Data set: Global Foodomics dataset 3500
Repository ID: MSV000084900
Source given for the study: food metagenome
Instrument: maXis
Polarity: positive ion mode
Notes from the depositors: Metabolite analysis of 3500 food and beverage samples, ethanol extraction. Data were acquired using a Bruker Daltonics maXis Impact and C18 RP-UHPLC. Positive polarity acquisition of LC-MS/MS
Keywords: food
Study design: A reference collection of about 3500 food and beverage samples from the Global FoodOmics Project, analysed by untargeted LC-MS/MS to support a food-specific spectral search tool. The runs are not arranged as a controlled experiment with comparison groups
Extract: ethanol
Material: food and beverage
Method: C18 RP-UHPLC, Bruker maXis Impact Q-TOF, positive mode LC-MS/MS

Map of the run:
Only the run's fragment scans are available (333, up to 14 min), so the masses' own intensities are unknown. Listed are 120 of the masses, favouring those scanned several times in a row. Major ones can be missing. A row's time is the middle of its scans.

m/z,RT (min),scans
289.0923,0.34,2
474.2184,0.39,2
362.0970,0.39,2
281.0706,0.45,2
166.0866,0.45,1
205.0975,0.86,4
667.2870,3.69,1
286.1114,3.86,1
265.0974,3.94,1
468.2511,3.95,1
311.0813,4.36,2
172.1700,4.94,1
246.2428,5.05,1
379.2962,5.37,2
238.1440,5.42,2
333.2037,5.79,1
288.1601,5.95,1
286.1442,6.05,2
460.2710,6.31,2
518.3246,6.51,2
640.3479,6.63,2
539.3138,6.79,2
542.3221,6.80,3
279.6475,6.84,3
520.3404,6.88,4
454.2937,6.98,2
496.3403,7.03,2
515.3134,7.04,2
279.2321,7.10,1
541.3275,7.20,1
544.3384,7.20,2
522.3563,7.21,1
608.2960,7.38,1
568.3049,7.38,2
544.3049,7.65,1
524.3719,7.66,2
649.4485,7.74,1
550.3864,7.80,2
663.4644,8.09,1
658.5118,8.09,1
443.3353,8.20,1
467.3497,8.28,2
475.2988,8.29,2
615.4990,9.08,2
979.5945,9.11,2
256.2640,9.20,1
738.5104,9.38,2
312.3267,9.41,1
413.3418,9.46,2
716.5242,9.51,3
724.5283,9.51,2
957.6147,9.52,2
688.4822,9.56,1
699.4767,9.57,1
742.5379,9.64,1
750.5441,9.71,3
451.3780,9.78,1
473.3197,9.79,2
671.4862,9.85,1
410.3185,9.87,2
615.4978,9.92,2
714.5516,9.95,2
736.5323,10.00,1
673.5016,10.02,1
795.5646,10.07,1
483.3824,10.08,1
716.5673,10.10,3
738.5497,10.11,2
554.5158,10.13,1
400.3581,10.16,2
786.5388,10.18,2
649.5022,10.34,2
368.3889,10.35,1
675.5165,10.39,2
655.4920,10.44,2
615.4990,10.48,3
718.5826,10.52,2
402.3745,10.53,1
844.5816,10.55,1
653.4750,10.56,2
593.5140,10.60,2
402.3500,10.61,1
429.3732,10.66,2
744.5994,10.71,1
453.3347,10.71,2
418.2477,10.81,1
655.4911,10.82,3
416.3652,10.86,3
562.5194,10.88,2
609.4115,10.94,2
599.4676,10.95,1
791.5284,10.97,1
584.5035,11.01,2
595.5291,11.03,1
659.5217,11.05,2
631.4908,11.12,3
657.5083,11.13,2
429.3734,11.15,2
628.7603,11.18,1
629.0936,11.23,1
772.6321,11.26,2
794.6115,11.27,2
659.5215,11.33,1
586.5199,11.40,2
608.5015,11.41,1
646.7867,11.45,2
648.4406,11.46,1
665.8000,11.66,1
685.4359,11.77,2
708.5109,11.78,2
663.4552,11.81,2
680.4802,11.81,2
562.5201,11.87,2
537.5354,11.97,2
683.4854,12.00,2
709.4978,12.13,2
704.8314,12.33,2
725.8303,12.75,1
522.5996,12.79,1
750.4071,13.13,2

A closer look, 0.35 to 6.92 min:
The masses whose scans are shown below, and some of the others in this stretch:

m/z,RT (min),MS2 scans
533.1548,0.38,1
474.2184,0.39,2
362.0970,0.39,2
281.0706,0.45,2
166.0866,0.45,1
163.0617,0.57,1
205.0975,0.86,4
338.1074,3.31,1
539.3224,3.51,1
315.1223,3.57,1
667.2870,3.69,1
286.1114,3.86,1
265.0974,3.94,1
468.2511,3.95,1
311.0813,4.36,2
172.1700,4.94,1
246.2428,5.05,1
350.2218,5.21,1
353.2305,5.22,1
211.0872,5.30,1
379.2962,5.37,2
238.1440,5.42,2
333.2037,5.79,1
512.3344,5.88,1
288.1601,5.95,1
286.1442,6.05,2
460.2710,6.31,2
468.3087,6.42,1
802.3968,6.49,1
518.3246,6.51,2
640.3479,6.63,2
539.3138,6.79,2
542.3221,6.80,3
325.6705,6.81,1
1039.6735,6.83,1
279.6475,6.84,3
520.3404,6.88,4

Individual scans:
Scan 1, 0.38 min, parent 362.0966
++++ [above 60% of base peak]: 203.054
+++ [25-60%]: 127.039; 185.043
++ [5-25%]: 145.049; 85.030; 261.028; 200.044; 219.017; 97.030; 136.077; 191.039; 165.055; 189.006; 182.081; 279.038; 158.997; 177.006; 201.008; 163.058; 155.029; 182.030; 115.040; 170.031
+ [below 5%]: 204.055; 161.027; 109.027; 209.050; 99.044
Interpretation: Neutral losses: C6H10O5 to 200.044. By mass alone: 136.077 C8H10NO+, 127.039 C6H7O3+.

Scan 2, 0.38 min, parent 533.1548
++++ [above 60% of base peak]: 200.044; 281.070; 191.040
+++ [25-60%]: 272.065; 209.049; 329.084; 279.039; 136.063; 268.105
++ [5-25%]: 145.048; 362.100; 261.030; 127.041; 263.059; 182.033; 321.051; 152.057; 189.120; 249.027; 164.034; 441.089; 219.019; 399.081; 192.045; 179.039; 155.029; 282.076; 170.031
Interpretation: Neutral losses: C12H20O10 to 209.049. By mass alone: 136.063 C5H6N5+. Often a marker: 136.063 (protonated adenine); isomers are possible.

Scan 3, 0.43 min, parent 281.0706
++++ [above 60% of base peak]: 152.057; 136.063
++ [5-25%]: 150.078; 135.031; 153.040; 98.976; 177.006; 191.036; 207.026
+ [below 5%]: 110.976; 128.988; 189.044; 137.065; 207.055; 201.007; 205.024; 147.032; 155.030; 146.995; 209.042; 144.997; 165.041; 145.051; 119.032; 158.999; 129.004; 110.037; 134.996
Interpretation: By mass alone: 135.031 C5H3N4O+.

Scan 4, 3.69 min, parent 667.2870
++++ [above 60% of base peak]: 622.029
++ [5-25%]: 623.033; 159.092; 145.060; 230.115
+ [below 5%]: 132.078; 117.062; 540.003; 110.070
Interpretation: Tentative composition C31H44KN6O8+. This ion alone may not settle the call. Much of the strong signal is not assigned to this ion.

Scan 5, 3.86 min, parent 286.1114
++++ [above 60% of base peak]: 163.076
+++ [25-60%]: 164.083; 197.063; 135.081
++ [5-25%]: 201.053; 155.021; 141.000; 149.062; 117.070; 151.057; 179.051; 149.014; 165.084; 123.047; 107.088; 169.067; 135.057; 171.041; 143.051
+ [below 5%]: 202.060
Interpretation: By mass alone: 135.081 C9H11O+, 117.070 C9H9+.

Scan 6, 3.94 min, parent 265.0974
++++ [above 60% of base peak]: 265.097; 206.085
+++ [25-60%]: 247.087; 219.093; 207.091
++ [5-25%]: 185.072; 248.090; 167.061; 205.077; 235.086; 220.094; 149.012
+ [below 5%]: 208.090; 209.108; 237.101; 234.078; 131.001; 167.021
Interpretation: Likely Perlolyrine, OCc1ccc(-c2nccc3c2[nH]c2ccccc23)o1 (C16H12N2O2, [M+H]+). Confidence 0.74.
Chance of each structure for C16H12N2O2 [M+H]+: Perlolyrine, OCc1ccc(-c2nccc3c2[nH]c2ccccc23)o1: 74% | other: 26%
Peaks: 167.061: C11H7N2+ from *c1nccc2c1[nH]c1ccccc12 | 185.072: C11H9N2O+ (C5H4O lost) | 205.077: C14H9N2+ (C2H4O2 lost) | 206.085: C14H10N2+• | 219.093: C15H11N2+ (CH2O2 lost) | 265.097: precursor

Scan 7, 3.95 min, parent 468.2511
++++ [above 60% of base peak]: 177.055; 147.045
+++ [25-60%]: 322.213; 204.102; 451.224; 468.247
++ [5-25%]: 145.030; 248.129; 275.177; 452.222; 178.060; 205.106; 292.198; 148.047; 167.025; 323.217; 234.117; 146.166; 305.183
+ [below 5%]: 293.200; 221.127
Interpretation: Tentatively COc1cc(C=CC(=O)NCCCCN(CCCN)C(=O)C=Cc2ccc(O)cc2)ccc1O or a related isomer (C26H33N3O5, [M+H]+). Confidence 0.53. Likely class: Cinnamic acids and derivatives.
Chance of each structure for C26H33N3O5 [M+H]+: COc1cc(C=CC(=O)NCCCCN(CCCN)C(=O)C=Cc2ccc(O)cc2)ccc1O: 12% | COc1cc(C=CC(=O)NCCCCNCCCNC(=O)C=Cc2ccc(O)cc2)ccc1O: 11% | COc1cc(C=CC(=O)N(CCCCN)CCCNC(=O)C=Cc2ccc(O)cc2)ccc1O: 10% | COc1cc(C=CC(=O)NCCCNCCCCNC(=O)C=Cc2ccc(O)cc2)ccc1O: 5% | other: 62%
Peaks: 145.030: C9H5O2+ | 146.166: C7H20N3+ | 147.045: C9H7O2+ | 177.055: C10H9O3+ | 204.102: C12H14NO2+ | 248.129: C14H18NO3+ | 275.177: C16H23N2O2+ | 322.213: C17H28N3O3+ | 451.224: C26H31N2O5+ (NH3 lost) | 468.247: precursor

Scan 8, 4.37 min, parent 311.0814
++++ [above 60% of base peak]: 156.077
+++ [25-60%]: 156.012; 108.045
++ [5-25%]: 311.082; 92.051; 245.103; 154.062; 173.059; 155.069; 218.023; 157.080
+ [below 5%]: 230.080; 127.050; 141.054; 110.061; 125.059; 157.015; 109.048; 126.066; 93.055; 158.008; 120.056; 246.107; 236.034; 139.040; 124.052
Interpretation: Likely Sulfadimethoxine, COc1cc(NS(=O)(=O)c2ccc(N)cc2)nc(OC)n1 (C12H14N4O4S, [M+H]+). Confidence 0.79. Likely class: Benzene and substituted derivatives.
Chance of each structure for C12H14N4O4S [M+H]+: Sulfadimethoxine, COc1cc(NS(=O)(=O)c2ccc(N)cc2)nc(OC)n1: 79% | sulphamoprine, COc1cc(OC)nc(NS(=O)(=O)c2ccc(N)cc2)n1: 9% | Sulfadoxine, COc1ncnc(NS(=O)(=O)c2ccc(N)cc2)c1OC: 5% | other: 7%
Peaks: 92.051: C6H6N+ from *c1ccc(N)cc1 | 108.045: C6H6NO+ | 154.062: C6H8N3O2+ from *Nc1cc(OC)nc(OC)n1 | 156.012: C6H6NO2S+ from *S(=O)(=O)c1ccc(N)cc1 | 156.077: C6H10N3O2+ from *Nc1cc(OC)nc(OC)n1 | 218.023: C6H8N3O4S+ from *S(=O)(=O)Nc1cc(OC)nc(OC)n1 | 245.103: C12H13N4O2+ (H2O2S lost) | 311.082: precursor

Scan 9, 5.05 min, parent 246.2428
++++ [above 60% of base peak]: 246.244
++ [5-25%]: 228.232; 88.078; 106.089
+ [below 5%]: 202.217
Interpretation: The ion is C14H32NO2+. A better scan would help confirm this.

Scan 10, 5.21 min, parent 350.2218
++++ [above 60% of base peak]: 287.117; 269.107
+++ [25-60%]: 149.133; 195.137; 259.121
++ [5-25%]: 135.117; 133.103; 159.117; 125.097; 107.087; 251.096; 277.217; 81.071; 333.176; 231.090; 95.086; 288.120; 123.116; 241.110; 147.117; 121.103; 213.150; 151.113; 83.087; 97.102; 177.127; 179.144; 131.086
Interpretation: By mass alone: 159.117 C12H15+, 149.133 C11H17+, 135.117 C10H15+, 131.086 C10H11+, 97.102 C7H13+, 95.086 C7H11+.

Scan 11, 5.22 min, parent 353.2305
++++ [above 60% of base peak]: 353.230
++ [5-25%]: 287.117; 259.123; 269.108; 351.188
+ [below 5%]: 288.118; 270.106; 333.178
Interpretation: Tentative composition C18H34NaO5+. A better scan would help confirm this.

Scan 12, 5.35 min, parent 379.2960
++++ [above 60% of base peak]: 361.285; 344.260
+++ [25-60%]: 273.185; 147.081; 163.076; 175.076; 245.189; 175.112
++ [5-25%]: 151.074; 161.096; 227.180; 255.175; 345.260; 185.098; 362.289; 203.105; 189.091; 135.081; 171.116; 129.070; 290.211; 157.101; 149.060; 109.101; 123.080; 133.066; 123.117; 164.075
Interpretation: Ion C22H39N2O3+, likely [M+H]+ of C22H38N2O3; structure open. Confidence 0.77.
Peaks: 109.101: C8H13+ | 123.080: C8H11O+ | 123.117: C9H15+ | 129.070: C10H9+ | 133.066: C9H9O+ | 135.081: C9H11O+ | 147.081: C10H11O+ | 149.060: C9H9O2+ | 161.096: C11H13O+ | 163.076: C10H11O2+ | 175.076: C11H11O2+ | 175.112: C12H15O+ | 185.098: C13H13O+ | 189.091: C12H13O2+ | 344.260: C22H34NO2+ (H2O + NH3 lost)

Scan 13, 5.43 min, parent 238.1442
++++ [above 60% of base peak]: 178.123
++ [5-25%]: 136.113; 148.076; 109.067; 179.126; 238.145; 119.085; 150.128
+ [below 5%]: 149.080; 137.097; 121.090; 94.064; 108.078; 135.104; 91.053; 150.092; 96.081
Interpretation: Ion C13H20NO3+, likely [M+H]+ of C13H19NO3; structure open. Confidence 0.86.
Peaks: 119.085: C9H11+ | 136.113: C9H14N+ | 148.076: C9H10NO+ (C4H10O2 lost) | 150.128: C10H16N+ (C3H4O3 lost) | 178.123: C11H16NO+ (C2H4O2 lost) | 238.145: precursor

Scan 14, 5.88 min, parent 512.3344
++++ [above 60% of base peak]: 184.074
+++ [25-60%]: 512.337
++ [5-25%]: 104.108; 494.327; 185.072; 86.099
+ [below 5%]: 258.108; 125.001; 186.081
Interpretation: Tentatively the lipid LPC 16:0;O (C24H50NO8P, [M+H]+). Confidence 0.99.
Peaks: 104.108: C5H14NO+ | 184.074: C5H15NO4P+ | 494.327: C24H49NO7P+ (H2O lost) | 512.337: precursor

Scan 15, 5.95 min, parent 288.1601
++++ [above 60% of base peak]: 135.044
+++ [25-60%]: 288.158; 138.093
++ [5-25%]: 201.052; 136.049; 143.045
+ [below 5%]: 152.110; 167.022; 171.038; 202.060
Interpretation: Tentative composition C17H22NO3+. A better scan would help confirm this. Confidence 0.78.
Peaks: 135.044: C8H7O2+ | 288.158: precursor

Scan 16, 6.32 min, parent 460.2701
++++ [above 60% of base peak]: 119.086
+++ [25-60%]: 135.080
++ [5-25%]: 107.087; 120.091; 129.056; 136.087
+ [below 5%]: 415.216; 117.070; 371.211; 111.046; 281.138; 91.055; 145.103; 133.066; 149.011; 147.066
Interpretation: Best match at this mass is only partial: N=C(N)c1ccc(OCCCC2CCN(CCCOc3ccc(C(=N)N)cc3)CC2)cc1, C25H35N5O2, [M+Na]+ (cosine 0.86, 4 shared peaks). By mass alone: 136.087 C7H10N3+, 119.086 C9H11+.

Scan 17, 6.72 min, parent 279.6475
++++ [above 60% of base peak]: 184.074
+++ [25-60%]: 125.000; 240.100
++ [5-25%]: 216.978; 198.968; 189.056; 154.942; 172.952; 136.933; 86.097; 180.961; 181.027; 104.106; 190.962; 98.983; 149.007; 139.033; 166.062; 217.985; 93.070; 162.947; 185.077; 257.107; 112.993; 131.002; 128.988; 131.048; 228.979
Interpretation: Reads as inorganic or metal-containing ion. A better scan would help confirm this. Confidence 0.69.

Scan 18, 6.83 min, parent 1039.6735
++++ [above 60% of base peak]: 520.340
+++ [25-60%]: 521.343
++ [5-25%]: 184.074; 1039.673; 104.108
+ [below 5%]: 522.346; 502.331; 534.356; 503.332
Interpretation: Tentative composition C52H101N2O14P2+. Much of the strong signal is not assigned to this ion.

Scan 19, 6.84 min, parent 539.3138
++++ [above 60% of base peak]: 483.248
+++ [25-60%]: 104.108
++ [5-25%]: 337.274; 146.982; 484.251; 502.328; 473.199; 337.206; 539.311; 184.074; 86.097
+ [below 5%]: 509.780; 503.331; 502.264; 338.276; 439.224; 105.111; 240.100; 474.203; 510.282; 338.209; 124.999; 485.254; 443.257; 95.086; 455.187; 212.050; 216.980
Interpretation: By mass alone: 104.108 C5H14NO+, 86.097 C5H12N+. Often a marker: 104.108 (choline); isomers are possible.

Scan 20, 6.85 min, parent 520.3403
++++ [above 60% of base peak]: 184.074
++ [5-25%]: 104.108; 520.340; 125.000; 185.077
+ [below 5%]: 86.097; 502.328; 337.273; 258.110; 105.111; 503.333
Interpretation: Level 3: LPC 18:2 | C26H50NO7P | [M+H]+.
Peaks: 104.108: C5H14NO+ | 125.000: C2H6O4P+ | 184.074: C5H15NO4P+ | 520.340: precursor

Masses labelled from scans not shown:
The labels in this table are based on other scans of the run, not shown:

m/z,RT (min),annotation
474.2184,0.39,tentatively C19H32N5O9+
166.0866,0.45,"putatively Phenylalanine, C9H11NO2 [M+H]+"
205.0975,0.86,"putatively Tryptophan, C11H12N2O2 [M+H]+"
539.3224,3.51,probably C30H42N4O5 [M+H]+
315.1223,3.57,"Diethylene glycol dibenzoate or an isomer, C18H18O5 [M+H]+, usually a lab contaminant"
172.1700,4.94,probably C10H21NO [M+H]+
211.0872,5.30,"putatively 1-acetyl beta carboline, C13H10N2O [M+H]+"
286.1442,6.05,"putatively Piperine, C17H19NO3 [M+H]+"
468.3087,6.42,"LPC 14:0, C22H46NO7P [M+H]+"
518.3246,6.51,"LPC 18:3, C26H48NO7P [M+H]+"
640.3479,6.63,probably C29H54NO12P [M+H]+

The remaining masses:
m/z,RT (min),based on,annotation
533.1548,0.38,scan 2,unknown
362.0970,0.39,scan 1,unknown
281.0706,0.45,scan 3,unknown
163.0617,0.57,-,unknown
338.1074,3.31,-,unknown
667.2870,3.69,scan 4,tentatively C31H44KN6O8+ (the spectrum may be mixed)
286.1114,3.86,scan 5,unknown
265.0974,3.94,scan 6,"likely Perlolyrine, C16H12N2O2 [M+H]+"
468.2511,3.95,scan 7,"tentatively COc1cc(C=CC(=O)NCCCCN(CCCN)C(=O)C=Cc2ccc(O)cc2)ccc1O or an isomer, C26H33N3O5 [M+H]+"
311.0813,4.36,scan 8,"likely Sulfadimethoxine, C12H14N4O4S [M+H]+, often an added standard"
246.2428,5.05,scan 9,probably C14H32NO2+
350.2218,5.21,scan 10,unknown
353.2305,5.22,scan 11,tentatively C18H34NaO5+
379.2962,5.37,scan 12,probably C22H38N2O3 [M+H]+
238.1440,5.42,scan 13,probably C13H19NO3 [M+H]+
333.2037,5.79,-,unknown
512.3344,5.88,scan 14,"tentatively LPC 16:0;O, C24H50NO8P [M+H]+"
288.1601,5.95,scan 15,tentatively C17H22NO3+
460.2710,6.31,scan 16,unknown
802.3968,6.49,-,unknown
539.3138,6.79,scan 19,unknown
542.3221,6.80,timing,probably [M+Na]+ of the molecule that gives 520.3404 (LPC 18:2)
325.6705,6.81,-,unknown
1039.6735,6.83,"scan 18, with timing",probably [2M+H]+ of the molecule that gives 520.3404 (LPC 18:2)
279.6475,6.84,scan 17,probably an inorganic or metal-containing ion
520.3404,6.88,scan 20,"LPC 18:2, C26H50NO7P [M+H]+"

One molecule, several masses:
- At 6.88 min, 3 masses probably come from one molecule, LPC 18:2 (C26H50NO7P): 520.3404 [M+H]+, 542.3221 [M+Na]+ and 1039.6735 [2M+H]+.